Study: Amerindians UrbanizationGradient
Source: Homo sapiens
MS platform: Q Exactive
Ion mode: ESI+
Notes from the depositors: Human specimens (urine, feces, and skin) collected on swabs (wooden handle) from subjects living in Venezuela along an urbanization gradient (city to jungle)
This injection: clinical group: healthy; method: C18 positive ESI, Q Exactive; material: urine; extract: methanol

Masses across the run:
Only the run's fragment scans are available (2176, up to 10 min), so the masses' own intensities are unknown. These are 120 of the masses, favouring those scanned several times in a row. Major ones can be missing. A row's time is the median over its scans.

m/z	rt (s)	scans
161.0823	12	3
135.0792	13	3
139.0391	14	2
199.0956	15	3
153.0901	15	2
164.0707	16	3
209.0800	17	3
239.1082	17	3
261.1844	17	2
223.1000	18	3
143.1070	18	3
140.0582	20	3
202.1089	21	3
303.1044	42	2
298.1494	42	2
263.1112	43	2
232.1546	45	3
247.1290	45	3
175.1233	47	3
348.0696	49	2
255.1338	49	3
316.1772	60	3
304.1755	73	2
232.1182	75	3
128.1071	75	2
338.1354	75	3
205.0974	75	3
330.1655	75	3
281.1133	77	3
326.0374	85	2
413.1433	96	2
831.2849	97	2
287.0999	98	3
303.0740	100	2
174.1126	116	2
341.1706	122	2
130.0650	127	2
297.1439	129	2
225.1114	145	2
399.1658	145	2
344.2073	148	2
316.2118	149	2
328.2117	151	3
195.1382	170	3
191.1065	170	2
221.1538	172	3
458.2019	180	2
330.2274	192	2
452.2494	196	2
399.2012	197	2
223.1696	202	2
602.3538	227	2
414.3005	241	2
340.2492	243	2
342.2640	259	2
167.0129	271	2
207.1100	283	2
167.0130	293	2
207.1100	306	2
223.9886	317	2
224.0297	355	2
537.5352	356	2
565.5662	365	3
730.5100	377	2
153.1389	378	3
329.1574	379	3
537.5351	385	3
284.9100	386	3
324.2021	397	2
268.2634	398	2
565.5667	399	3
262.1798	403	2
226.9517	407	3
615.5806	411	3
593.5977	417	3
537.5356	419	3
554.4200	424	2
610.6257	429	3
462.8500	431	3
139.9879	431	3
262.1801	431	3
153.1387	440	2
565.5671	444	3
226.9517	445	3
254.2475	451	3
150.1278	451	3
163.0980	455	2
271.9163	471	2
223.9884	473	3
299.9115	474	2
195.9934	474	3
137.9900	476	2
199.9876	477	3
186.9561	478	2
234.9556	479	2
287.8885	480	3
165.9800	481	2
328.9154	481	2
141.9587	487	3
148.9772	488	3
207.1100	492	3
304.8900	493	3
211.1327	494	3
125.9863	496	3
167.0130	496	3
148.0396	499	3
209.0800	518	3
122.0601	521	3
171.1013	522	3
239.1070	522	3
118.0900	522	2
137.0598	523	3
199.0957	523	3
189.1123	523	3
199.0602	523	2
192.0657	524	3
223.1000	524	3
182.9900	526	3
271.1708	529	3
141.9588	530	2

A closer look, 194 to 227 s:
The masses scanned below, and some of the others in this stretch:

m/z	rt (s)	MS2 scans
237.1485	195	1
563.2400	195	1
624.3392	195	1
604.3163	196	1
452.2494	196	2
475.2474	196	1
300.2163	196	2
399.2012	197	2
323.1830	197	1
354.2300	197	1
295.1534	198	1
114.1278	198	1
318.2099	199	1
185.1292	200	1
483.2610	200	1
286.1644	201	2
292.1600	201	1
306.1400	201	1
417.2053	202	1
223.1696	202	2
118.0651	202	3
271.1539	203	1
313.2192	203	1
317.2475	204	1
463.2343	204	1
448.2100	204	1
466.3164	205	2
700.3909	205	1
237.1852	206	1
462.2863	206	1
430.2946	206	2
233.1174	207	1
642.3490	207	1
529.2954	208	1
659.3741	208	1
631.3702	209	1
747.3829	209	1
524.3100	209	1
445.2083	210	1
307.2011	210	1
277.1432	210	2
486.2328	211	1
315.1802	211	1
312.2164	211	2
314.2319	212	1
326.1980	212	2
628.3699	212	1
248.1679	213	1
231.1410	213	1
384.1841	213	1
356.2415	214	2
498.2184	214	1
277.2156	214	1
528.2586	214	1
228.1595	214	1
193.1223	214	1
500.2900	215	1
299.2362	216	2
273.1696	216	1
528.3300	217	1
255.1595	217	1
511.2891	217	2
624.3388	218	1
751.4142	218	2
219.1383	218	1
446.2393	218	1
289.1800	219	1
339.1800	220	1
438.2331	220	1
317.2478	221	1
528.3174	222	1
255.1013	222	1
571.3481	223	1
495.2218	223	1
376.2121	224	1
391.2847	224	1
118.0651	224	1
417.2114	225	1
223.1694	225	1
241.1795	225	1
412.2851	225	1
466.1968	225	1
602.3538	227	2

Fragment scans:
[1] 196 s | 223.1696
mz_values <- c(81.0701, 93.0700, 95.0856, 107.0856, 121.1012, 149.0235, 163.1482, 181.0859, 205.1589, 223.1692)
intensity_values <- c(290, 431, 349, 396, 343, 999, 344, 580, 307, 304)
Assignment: Composition C14H23O2+; not identified further. (p = 0.97).
Assigned peaks:
  81.0701 C6H9+
  93.0700 C7H9+
  95.0856 C7H11+
  107.0856 C8H11+
  121.1012 C9H13+
  163.1482 C12H19+ (loss of C2H4O2)
  205.1589 C14H21O+ (loss of H2O)
  223.1692 C14H23O2+ precursor

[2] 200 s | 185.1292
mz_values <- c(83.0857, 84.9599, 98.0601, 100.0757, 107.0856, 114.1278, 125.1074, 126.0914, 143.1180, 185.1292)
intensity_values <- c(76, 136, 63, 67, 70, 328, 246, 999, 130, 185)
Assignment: C9H17N2O2+; most likely C9H16N2O2 as [M+H]+. No structure assigned. (p = 0.80).
Assigned peaks:
  83.0857 C6H11+
  98.0601 C5H8NO+ (loss of C4H9NO)
  100.0757 C5H10NO+ (loss of C4H7NO)
  107.0856 C8H11+ (loss of CH6N2O2)
  114.1278 C7H16N+ (loss of C2HNO2)
  125.1074 C7H13N2+ (loss of C2H4O2)
  126.0914 C7H12NO+ (loss of C2H5NO)
  143.1180 C7H15N2O+ (loss of C2H2O)
  185.1292 C9H17N2O2+ precursor
Possible structures for C9H16N2O2 [M+H]+ (probability):
  N-[3-(2-oxopyrrolidin-1-yl)propyl]acetamide, CC(=O)NCCCN1CCCC1=O (0.20)
  none of these (0.80)

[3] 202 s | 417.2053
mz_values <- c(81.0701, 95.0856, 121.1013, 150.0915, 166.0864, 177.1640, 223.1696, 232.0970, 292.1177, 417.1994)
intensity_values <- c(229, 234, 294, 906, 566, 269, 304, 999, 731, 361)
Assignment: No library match. No formula scored well. Small ions: 150.0915 C9H12NO+, 121.1013 C9H13+, 95.0856 C7H11+, 81.0701 C6H9+.

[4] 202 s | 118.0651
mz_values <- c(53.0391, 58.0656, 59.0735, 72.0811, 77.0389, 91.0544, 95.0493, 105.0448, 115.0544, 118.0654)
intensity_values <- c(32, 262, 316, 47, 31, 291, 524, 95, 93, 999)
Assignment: Composition C8H8N+; not identified further.

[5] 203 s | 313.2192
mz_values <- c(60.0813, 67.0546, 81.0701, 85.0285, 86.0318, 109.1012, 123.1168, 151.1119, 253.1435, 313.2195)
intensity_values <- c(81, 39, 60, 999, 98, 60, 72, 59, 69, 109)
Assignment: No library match. No formula scored well. Small ions: 151.1119 C10H15O+, 123.1168 C9H15+, 109.1012 C8H13+, 85.0285 C4H5O2+, 81.0701 C6H9+, 60.0813 C3H10N+. Commonly read as 85.0285 (the acylcarnitine marker), though other structures fit.

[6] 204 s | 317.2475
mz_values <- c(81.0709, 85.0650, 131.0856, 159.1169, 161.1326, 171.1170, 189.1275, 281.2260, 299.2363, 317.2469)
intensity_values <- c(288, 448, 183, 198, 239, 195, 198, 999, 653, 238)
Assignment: [M+H]+ of C21H32O2; best candidate, uncertain: pregnenolone, CC(=O)C1CCC2C3CC=C4CC(O)CCC4(C)C3CCC12C. (p = 0.52). Class: Steroids and steroid derivatives.
Assigned peaks:
  81.0709 C6H9+
  85.0650 C5H9O+
  131.0856 C10H11+
  159.1169 C12H15+
  161.1326 C12H17+
  171.1170 C13H15+
  189.1275 C13H17O+
  281.2260 C21H29+ (loss of 2 H2O)
  299.2363 C21H31O+ (loss of H2O)
  317.2469 C21H33O2+ precursor
Possible structures for C21H32O2 [M+H]+ (probability):
  pregnenolone, CC(=O)C1CCC2C3CC=C4CC(O)CCC4(C)C3CCC12C (0.52)
  CC(=O)C1CCC2C3CC=C4CCCC(O)C4(C)C3CCC12C (0.05)
  none of these (0.43)

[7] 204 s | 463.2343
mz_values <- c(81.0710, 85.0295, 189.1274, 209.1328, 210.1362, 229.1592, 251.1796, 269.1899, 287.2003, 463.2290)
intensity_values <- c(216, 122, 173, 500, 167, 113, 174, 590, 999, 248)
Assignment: C25H35O8+; most likely C25H34O8 as [M+H]+. No structure assigned. (p = 0.75).
Assigned peaks:
  189.1274 C13H17O+
  209.1328 C16H17+
  229.1592 C16H21O+
  251.1796 C19H23+
  269.1899 C19H25O+
  287.2003 C19H27O2+
  463.2290 C25H35O8+ precursor
Possible structures for C25H34O8 [M+H]+ (probability):
  6-dehydrotestosterone 17-glucosiduronic acid, CC12CCC(=O)C=C1C=CC1C2CCC2(C)C(OC3OC(C(=O)O)C(O)C(O)C3O)CCC12 (0.07)
  CC12CCC3C(CC=C4C=C(OC5OC(C(=O)O)C(O)C(O)C5O)CCC43C)C1CCC2=O (0.05)
  none of these (0.88)

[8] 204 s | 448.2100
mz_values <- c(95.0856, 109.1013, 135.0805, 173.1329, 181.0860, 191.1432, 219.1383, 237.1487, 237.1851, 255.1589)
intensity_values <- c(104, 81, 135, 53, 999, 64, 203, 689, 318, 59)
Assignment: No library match. No formula scored well. Small ions: 173.1329 C13H17+, 135.0805 C9H11O+, 109.1013 C8H13+, 95.0856 C7H11+.

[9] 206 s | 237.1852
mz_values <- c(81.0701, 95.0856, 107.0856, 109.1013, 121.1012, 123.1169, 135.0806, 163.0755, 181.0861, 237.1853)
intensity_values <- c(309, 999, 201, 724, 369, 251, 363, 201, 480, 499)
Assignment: C15H25O2+; most likely C15H24O2 as [M+H]+. No structure assigned. (p = 0.72).
Assigned peaks:
  81.0701 C6H9+
  95.0856 C7H11+
  107.0856 C8H11+
  109.1013 C8H13+
  121.1012 C9H13+
  123.1169 C9H15+
  135.0806 C9H11O+
  237.1853 C15H25O2+ precursor
Possible structures for C15H24O2 [M+H]+ (probability):
  farnesoic acid, CC(C)=CCCC(C)=CCCC(C)=CC(=O)O (0.08)
  Sanghuanglin, C=C1CCCC(C)(C)C1CCC(C)=CC(=O)O (0.05)
  none of these (0.87)

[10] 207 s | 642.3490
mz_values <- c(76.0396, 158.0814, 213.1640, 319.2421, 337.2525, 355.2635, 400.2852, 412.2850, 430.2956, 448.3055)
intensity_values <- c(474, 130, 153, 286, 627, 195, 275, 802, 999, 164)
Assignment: [M+H]+ of C32H51NO12; a weak lead is CC(CCC(=O)NCC(=O)O)C1CCC2C3C(O)CC4CC(OC5OC(C(=O)O)C(O)C(O)C5O)CCC4(C)C3CC(O)C12C or something close to it. (p = 0.52). Class: Steroids and steroid derivatives.
Assigned peaks:
  76.0396 C2H6NO2+
  158.0814 C7H12NO3+
  213.1640 C16H21+
  319.2421 C24H31+
  337.2525 C24H33O+
  355.2635 C24H35O2+
  400.2852 C25H38NO3+
  412.2850 C26H38NO3+
  430.2956 C26H40NO4+
  448.3055 C26H42NO5+
Possible structures for C32H51NO12 [M+H]+ (probability):
  CC(CCC(=O)NCC(=O)O)C1CCC2C3C(O)CC4CC(OC5OC(C(=O)O)C(O)C(O)C5O)CCC4(C)C3CC(O)C12C (0.09)
  CC(CCC(=O)NCC(=O)O)C1CCC2C3CCC4CC(OC5OC(C(=O)O)C(O)C(O)C5O)CC(O)C4(C)C3CC(O)C12C (0.04)
  CC(CCC(=O)NCC(=O)O)C1CCC2C3C(O)CC4CC(O)CCC4(C)C3CC(OC3OC(C(=O)O)C(O)C(O)C3O)C12C (in silico) (0.03)
  none of these (0.84)

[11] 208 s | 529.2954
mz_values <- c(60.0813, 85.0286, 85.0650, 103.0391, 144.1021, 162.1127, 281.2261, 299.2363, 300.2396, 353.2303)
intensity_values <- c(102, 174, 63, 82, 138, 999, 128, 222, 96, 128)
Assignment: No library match. Candidate ion formulas, none certain: C26H45N2O7S+, score 0.17. Small ions: 162.1127 C7H16NO3+, 144.1021 C7H14NO2+, 103.0391 C4H7O3+, 85.0650 C5H9O+, 85.0286 C4H5O2+, 60.0813 C3H10N+. Commonly read as 85.0286 (the acylcarnitine marker), though other structures fit.

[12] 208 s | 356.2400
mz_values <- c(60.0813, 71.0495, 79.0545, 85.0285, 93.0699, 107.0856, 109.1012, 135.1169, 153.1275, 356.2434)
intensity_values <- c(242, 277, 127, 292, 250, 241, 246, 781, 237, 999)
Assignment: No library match. No formula scored well. Small ions: 153.1275 C10H17O+, 135.1169 C10H15+, 109.1012 C8H13+, 107.0856 C8H11+, 93.0699 C7H9+, 85.0285 C4H5O2+, 79.0545 C6H7+, 71.0495 C4H7O+, 60.0813 C3H10N+. Commonly read as 85.0285 (the acylcarnitine marker), though other structures fit.

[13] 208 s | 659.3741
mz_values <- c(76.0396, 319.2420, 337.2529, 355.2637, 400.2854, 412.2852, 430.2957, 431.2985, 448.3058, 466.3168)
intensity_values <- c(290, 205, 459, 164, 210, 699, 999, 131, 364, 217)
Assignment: Elutes with scan 10, and together they fit one molecule, C32H51NO12, as [M+H]+ there and [M+NH4]+ here. That would make the ion C32H55N2O12+.
Assigned peaks:
  76.0396 C2H6NO2+
  319.2420 C24H31+
  337.2529 C24H33O+
  355.2637 C24H35O2+
  400.2854 C25H38NO3+
  430.2957 C26H40NO4+
  448.3058 C26H42NO5+
  466.3168 C26H44NO6+
Possible structures for C32H51NO12 [M+NH4]+ (probability):
  CC(CCC(=O)NCC(=O)O)C1CCC2C3CCC4CC(OC5OC(C(=O)O)C(O)C(O)C5O)CC(O)C4(C)C3CC(O)C12C (0.05)
  CC(CCC(=O)NCC(=O)O)C1CCC2C3C(O)CC4CC(OC5OC(C(=O)O)C(O)C(O)C5O)CCC4(C)C3CC(O)C12C (0.04)
  CC(CCC(=O)NCC(=O)O)C1CCC2C3C(OC4OC(C(=O)O)C(O)C(O)C4O)C(O)C4CC(O)CCC4(C)C3CCC12C (in silico) (0.03)
  none of these (0.88)

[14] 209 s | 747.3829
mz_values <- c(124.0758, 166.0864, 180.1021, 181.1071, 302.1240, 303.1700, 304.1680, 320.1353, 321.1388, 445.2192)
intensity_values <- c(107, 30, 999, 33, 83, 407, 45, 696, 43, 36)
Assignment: Ion formula probably C36H59O16+. A better scan would help confirm this. Much of the strong signal is not assigned to this ion.

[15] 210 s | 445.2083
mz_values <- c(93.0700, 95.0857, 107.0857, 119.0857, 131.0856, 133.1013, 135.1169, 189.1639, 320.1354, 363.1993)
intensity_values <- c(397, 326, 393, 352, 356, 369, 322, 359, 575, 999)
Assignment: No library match. No formula scored well. Small ions: 135.1169 C10H15+, 133.1013 C10H13+, 131.0856 C10H11+, 119.0857 C9H11+, 107.0857 C8H11+, 95.0857 C7H11+, 93.0700 C7H9+.

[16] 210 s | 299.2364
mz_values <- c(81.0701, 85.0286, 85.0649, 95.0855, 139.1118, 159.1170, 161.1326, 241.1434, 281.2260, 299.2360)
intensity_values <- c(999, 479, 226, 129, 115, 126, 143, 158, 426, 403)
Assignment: [M+H-H2O]+ of C21H32O2; best candidate, uncertain: pregnenolone, CC(=O)C1CCC2C3CC=C4CC(O)CCC4(C)C3CCC12C. (p = 0.67). Class: Steroids and steroid derivatives.
Assigned peaks:
  81.0701 C6H9+
  85.0649 C5H9O+
  95.0855 C7H11+
  139.1118 C9H15O+
  159.1170 C12H15+
  161.1326 C12H17+
  281.2260 C21H29+ (loss of H2O)
  299.2360 C21H31O+ precursor
Possible structures (probability):
  pregnenolone, CC(=O)C1CCC2C3CC=C4CC(O)CCC4(C)C3CCC12C as [M+H-H2O]+ (0.67)
  CC(=O)C1CCC2C3C=CC4=CCCCC4(C)C3CCC12C as [M+H]+ (0.16)
  none of these (0.17)

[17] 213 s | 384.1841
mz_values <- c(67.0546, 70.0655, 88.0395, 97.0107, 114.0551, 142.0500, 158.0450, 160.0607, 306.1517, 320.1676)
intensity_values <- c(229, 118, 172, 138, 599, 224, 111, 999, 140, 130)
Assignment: Ion formula probably C19H30NO5S+. Another ion of the same compound would help confirm this. (p = 0.58).
Assigned peaks:
  67.0546 C5H7+
  70.0655 C4H8N+
  88.0395 C3H6NO2+
  97.0107 C5H5S+
  114.0551 C5H8NO2+
  142.0500 C6H8NO3+
  158.0450 C6H8NO4+
  160.0607 C6H10NO4+
  306.1517 C17H24NO2S+ (loss of C2H6O3)
  320.1676 C18H26NO2S+ (loss of CH2O2 + H2O)

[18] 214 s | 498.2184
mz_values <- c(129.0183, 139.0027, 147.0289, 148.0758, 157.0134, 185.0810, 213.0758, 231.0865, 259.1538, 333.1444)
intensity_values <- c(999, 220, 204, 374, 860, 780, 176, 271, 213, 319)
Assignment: Composition C20H36NO13+; not identified further. A better scan would help confirm this. (p = 0.97).
Assigned peaks:
  129.0183 C5H5O4+
  147.0289 C5H7O5+
  157.0134 C6H5O5+
  185.0810 C9H13O4+
  213.0758 C10H13O5+
  231.0865 C10H15O6+
  259.1538 C13H23O5+

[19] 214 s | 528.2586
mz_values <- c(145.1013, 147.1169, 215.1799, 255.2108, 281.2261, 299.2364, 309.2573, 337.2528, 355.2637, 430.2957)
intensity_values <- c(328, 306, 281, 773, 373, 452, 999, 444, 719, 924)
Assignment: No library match. No formula scored well. Small ions: 147.1169 C11H15+, 145.1013 C11H13+.

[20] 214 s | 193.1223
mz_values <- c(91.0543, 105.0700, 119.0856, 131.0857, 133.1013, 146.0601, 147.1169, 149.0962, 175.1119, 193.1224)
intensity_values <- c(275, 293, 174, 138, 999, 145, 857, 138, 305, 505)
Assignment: Likely Jasmonic acid, CCC=CCC1C(=O)CCC1CC(=O)O or a close isomer (C12H18O3, [M+H-H2O]+). (p = 0.80).
Assigned peaks:
  91.0543 C7H7+
  105.0700 C8H9+ (loss of C4H8O2)
  119.0856 C9H11+ (loss of C3H6O2)
  131.0857 C10H11+ (loss of C2H6O2)
  133.1013 C10H13+ (loss of C2H4O2)
  147.1169 C11H15+ (loss of CH2O2)
  149.0962 C10H13O+ (loss of C2H4O)
  175.1119 C12H15O+ (loss of H2O)
  193.1224 C12H17O2+ precursor
Possible structures for C12H18O3 [M+H-H2O]+ (probability):
  Jasmonic acid, CCC=CCC1C(=O)CCC1CC(=O)O (0.46)
  none of these (0.54)

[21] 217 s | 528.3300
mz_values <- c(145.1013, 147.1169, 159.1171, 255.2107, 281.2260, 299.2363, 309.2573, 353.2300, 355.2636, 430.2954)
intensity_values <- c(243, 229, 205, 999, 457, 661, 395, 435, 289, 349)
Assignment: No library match. No formula scored well. Small ions: 159.1171 C12H15+, 147.1169 C11H15+, 145.1013 C11H13+.

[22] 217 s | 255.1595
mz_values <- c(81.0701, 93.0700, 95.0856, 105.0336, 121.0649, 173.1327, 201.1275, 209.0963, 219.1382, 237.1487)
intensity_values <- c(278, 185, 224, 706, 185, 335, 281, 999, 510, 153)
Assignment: Composition C14H23O4+; not identified further. (p = 1.00).
Assigned peaks:
  81.0701 C6H9+
  93.0700 C7H9+
  95.0856 C7H11+
  105.0336 C7H5O+
  121.0649 C8H9O+
  173.1327 C13H17+
  201.1275 C14H17O+ (loss of 3 H2O)
  219.1382 C14H19O2+ (loss of 2 H2O)
  237.1487 C14H21O3+ (loss of H2O)

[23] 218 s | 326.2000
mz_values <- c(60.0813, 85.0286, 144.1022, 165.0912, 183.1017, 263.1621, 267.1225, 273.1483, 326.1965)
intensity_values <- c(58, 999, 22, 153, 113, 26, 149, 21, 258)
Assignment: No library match. Candidate ion formulas, none certain: C14H32NO5S+, score 0.12. Small ions: 85.0286 C4H5O2+, 60.0813 C3H10N+. Commonly read as 85.0286 (the acylcarnitine marker), though other structures fit.

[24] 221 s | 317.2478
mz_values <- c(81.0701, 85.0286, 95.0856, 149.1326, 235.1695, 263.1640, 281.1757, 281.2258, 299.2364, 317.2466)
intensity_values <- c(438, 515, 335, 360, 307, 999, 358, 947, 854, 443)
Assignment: Composition C21H33O2+; not identified further. (p = 0.98). Class: Steroids and steroid derivatives. A better scan would help confirm this.
Assigned peaks:
  81.0701 C6H9+
  85.0286 C4H5O2+
  95.0856 C7H11+
  149.1326 C11H17+
  235.1695 C15H23O2+ (loss of C6H10)
  281.2258 C21H29+ (loss of 2 H2O)
  299.2364 C21H31O+ (loss of H2O)
  317.2466 C21H33O2+ precursor

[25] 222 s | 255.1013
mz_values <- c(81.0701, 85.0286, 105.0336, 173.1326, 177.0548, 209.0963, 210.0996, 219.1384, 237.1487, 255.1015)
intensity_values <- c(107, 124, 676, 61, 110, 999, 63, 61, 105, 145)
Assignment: [M+H]+ of C16H14O3, probably Ketoprofen, CC(C(=O)O)c1cccc(C(=O)c2ccccc2)c1. (p = 0.71). Class: Benzene and substituted derivatives.
Assigned peaks:
  81.0701 C6H9+
  85.0286 C4H5O2+
  105.0336 C7H5O+ benzoyl
  177.0548 C10H9O3+ from *C(=O)c1cccc(C(C)C(=O)O)c1
  209.0963 C15H13O+ (loss of CH2O2)
  255.1015 C16H15O3+ precursor
Possible structures for C16H14O3 [M+H]+ (probability):
  Ketoprofen, CC(C(=O)O)c1cccc(C(=O)c2ccccc2)c1 (0.71)
  none of these (0.29)

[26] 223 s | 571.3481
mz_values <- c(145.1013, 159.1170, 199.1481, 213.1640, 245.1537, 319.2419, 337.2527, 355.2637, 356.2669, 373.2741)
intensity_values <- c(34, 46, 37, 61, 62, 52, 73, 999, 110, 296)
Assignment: C30H51O10+; most likely C30H50O10 as [M+H]+. No structure assigned. Much of the strong signal is not assigned to this ion.

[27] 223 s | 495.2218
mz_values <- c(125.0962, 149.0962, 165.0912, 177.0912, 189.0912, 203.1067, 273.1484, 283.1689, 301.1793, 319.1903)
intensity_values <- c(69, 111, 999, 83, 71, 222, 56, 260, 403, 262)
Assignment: Composition C25H35O10+; not identified further. (p = 0.94).
Assigned peaks:
  125.0962 C8H13O+
  149.0962 C10H13O+
  165.0912 C10H13O2+
  177.0912 C11H13O2+
  189.0912 C12H13O2+
  203.1067 C13H15O2+
  273.1484 C17H21O3+
  283.1689 C19H23O2+
  301.1793 C19H25O3+
  319.1903 C19H27O4+

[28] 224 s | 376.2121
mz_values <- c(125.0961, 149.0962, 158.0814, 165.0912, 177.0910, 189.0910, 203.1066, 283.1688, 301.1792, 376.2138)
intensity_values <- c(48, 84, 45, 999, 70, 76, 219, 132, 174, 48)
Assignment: Composition C21H30NO5+; not identified further. (p = 0.96).
Assigned peaks:
  125.0961 C8H13O+
  149.0962 C10H13O+
  158.0814 C7H12NO3+
  165.0912 C10H13O2+
  177.0910 C11H13O2+
  189.0910 C12H13O2+
  203.1066 C13H15O2+
  283.1688 C19H23O2+ (loss of C2H7NO3)
  301.1792 C19H25O3+ (loss of C2H5NO2)
  376.2138 C21H30NO5+ precursor

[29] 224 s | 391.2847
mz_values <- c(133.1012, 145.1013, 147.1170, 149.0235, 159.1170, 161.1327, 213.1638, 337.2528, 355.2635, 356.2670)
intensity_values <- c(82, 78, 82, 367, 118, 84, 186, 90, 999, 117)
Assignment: C24H40O5, seen as [M+H-H2O]+. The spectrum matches cholic acid, CC(CCC(=O)O)C1CCC2C3C(O)CC4CC(O)CCC4(C)C3CC(O)C12C (MSI level 2). A positional isomer or stereoisomer could give the same spectrum. (Lipids and lipid-like molecules > Steroids and steroid derivatives).
Assigned peaks:
  133.1012 C10H13+
  145.1013 C11H13+
  147.1170 C11H15+
  149.0235 C8H5O3+
  159.1170 C12H15+
  161.1327 C12H17+
  213.1638 C16H21+
  337.2528 C24H33O+ (loss of 3 H2O)
  355.2635 C24H35O2+ (loss of 2 H2O)

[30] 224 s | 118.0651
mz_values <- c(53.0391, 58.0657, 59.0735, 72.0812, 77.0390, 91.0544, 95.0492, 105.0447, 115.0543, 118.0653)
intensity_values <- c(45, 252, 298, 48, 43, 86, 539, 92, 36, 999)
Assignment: Composition C8H8N+; not identified further.

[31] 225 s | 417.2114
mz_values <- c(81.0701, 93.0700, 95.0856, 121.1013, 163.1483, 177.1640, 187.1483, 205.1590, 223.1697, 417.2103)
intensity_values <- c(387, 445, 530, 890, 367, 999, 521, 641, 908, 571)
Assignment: Ion formula probably C20H33O9+. (p = 0.63).
Assigned peaks:
  81.0701 C6H9+
  93.0700 C7H9+
  95.0856 C7H11+
  121.1013 C9H13+
  163.1483 C12H19+
  177.1640 C13H21+
  187.1483 C14H19+
  205.1590 C14H21O+
  223.1697 C14H23O2+
  417.2103 C20H33O9+ precursor

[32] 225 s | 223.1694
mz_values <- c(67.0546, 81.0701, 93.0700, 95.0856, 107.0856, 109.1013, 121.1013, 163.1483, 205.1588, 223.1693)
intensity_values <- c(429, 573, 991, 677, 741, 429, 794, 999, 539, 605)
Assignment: Composition C14H23O2+; not identified further. (p = 1.00).
Assigned peaks:
  67.0546 C5H7+
  81.0701 C6H9+
  93.0700 C7H9+
  95.0856 C7H11+
  107.0856 C8H11+
  109.1013 C8H13+
  121.1013 C9H13+
  163.1483 C12H19+ (loss of C2H4O2)
  205.1588 C14H21O+ (loss of H2O)
  223.1693 C14H23O2+ precursor

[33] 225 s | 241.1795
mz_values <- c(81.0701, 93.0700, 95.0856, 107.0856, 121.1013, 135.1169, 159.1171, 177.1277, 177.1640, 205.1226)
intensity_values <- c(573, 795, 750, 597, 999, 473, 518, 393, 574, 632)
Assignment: Composition C14H25O3+; not identified further. (p = 0.99).
Assigned peaks:
  81.0701 C6H9+
  93.0700 C7H9+
  95.0856 C7H11+
  107.0856 C8H11+
  121.1013 C9H13+
  135.1169 C10H15+
  159.1171 C12H15+
  177.1277 C12H17O+
  177.1640 C13H21+ (loss of CH2O2 + H2O)

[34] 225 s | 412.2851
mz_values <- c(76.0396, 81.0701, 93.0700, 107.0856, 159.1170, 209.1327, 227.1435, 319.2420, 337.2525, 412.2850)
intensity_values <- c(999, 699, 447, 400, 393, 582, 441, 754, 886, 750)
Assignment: Composition C26H38NO3+; not identified further. (p = 0.99). Class: Steroids and steroid derivatives. Possibly formed in the source.
Assigned peaks:
  76.0396 C2H6NO2+
  81.0701 C6H9+
  93.0700 C7H9+
  107.0856 C8H11+
  159.1170 C12H15+
  209.1327 C16H17+
  227.1435 C16H19O+
  319.2420 C24H31+ (loss of C2H7NO3)
  337.2525 C24H33O+ (loss of C2H5NO2)
  412.2850 C26H38NO3+ precursor

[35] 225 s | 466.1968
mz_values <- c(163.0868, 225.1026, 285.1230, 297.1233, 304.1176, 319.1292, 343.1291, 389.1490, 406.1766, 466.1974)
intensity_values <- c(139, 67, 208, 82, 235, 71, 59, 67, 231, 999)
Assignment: C25H28N3O6+; most likely C25H27N3O6 as [M+H]+. No structure assigned. (p = 0.96). Class: Tetrapyrroles and derivatives.
Assigned peaks:
  163.0868 C9H11N2O+
  225.1026 C14H13N2O+
  285.1230 C16H17N2O3+
  297.1233 C17H17N2O3+
  304.1176 C16H18NO5+
  319.1292 C16H19N2O5+
  343.1291 C18H19N2O5+
  389.1490 C23H21N2O4+ (loss of C2H7NO2)
  406.1766 C23H24N3O4+ (loss of C2H4O2)
  466.1974 C25H28N3O6+ precursor
Possible structures for C25H27N3O6 [M+H]+ (probability):
  Uroerythrin, C=CC1=C(C)C(=O)N=C1C=c1[nH]c(=Cc2[nH]c(O)c(C)c2CCC(=O)O)c(CCC(=O)O)c1C (0.29)
  C=CC1=C(C)C(=Cc2[nH]c(C=C3NC(=O)C(C)=C3CCC(=O)O)c(CCC(=O)O)c2C)NC1=O (0.25)
  none of these (0.46)

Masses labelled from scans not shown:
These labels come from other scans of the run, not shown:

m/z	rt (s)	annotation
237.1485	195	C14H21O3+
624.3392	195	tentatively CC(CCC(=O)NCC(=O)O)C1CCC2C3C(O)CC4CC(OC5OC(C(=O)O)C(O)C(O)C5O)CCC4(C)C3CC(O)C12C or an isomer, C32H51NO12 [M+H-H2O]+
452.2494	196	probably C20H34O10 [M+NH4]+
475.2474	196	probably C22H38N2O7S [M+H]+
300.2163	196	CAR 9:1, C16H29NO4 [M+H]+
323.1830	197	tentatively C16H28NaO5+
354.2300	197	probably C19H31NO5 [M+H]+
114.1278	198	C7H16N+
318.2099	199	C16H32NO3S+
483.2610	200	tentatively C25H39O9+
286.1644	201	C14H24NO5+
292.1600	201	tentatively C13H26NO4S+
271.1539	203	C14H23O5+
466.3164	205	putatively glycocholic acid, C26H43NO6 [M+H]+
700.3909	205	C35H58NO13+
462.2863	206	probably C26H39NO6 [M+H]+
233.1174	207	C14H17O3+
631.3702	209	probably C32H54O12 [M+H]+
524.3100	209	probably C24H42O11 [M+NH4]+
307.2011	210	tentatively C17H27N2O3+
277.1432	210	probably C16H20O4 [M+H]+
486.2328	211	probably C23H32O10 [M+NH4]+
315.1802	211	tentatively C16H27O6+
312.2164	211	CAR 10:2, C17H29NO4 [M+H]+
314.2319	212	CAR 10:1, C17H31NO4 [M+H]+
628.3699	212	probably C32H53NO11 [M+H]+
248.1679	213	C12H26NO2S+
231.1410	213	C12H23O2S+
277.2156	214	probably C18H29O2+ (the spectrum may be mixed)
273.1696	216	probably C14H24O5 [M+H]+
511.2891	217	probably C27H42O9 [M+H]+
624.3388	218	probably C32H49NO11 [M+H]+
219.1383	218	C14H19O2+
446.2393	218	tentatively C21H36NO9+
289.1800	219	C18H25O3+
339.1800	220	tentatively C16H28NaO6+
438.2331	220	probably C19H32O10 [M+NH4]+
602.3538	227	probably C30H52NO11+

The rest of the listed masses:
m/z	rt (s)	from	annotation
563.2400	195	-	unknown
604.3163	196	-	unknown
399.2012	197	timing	probably [M+H-2H2O]+ of the molecule that gives 452.2494 (C20H34O10)
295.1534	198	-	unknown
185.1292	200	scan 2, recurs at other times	probably C9H16N2O2 [M+H]+ (perhaps background, or a peak's tail)
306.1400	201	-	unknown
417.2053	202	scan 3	unknown
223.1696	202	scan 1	C14H23O2+
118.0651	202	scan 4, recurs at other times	probably C8H8N+ (perhaps background, or a peak's tail)
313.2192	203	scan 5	unknown
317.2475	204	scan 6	tentatively pregnenolone, C21H32O2 [M+H]+
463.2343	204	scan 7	probably C25H34O8 [M+H]+
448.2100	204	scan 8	unknown
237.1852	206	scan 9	probably C15H24O2 [M+H]+
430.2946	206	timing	probably [M+H-2H2O]+ of the molecule that gives 466.3164 (putatively glycocholic acid)
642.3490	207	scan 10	tentatively CC(CCC(=O)NCC(=O)O)C1CCC2C3C(O)CC4CC(OC5OC(C(=O)O)C(O)C(O)C5O)CCC4(C)C3CC(O)C12C or an isomer, C32H51NO12 [M+H]+
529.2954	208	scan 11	unknown
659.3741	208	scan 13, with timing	probably [M+NH4]+ of the molecule that gives 642.3490 (C32H51NO12)
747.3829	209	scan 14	tentatively C36H59O16+ (the spectrum may be mixed)
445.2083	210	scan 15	unknown
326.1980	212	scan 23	unknown
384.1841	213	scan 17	tentatively C19H30NO5S+
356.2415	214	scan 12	unknown
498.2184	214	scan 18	probably C20H36NO13+
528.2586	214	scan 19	unknown
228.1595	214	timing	probably [M+NH4]+ of the molecule that gives 193.1223 (likely Jasmonic acid or an isomer)
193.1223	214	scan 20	likely Jasmonic acid or an isomer, C12H18O3 [M+H-H2O]+
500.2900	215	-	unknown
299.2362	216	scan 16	tentatively pregnenolone, C21H32O2 [M+H-H2O]+
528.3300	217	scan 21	unknown
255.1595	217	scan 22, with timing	probably [M+H-H2O]+ of the molecule that gives 273.1696 (C14H24O5)
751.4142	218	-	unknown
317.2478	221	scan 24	probably C21H33O2+
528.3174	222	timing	probably [M+NH4]+ of the molecule that gives 511.2891 (C27H42O9)
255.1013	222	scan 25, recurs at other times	likely Ketoprofen, C16H14O3 [M+H]+ (perhaps background, or a peak's tail)
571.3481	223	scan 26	probably C30H50O10 [M+H]+ (the spectrum may be mixed)
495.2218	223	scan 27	C25H35O10+
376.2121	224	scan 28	C21H30NO5+
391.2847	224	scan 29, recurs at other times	putatively cholic acid, C24H40O5 [M+H-H2O]+ (perhaps background, or a peak's tail)
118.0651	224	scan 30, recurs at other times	probably C8H8N+ (perhaps background, or a peak's tail)
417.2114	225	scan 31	tentatively C20H33O9+
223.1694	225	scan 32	C14H23O2+
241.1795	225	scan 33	C14H25O3+
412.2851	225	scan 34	C26H38NO3+
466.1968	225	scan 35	probably C25H27N3O6 [M+H]+

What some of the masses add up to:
- At 196 s, 2 masses probably come from one molecule, C20H34O10: 452.2494 [M+NH4]+ and 399.2012 [M+H-2H2O]+.
- At 205 s, 2 masses probably come from one molecule, putatively glycocholic acid (C26H43NO6): 466.3164 [M+H]+ and 430.2946 [M+H-2H2O]+.
- At 207 s, 2 masses probably come from one molecule, tentatively CC(CCC(=O)NCC(=O)O)C1CCC2C3C(O)CC4CC(OC5OC(C(=O)O)C(O)C(O)C5O)CCC4(C)C3CC(O)C12C or an isomer (C32H51NO12): 642.3490 [M+H]+ and 659.3741 [M+NH4]+.
- At 214 s, 2 masses probably come from one molecule, likely Jasmonic acid or an isomer (C12H18O3): 193.1223 [M+H-H2O]+ and 228.1595 [M+NH4]+.
- At 216 s, 2 masses probably come from one molecule, C14H24O5: 273.1696 [M+H]+ and 255.1595 [M+H-H2O]+.
- At 217 s, 2 masses probably come from one molecule, C27H42O9: 511.2891 [M+H]+ and 528.3174 [M+NH4]+.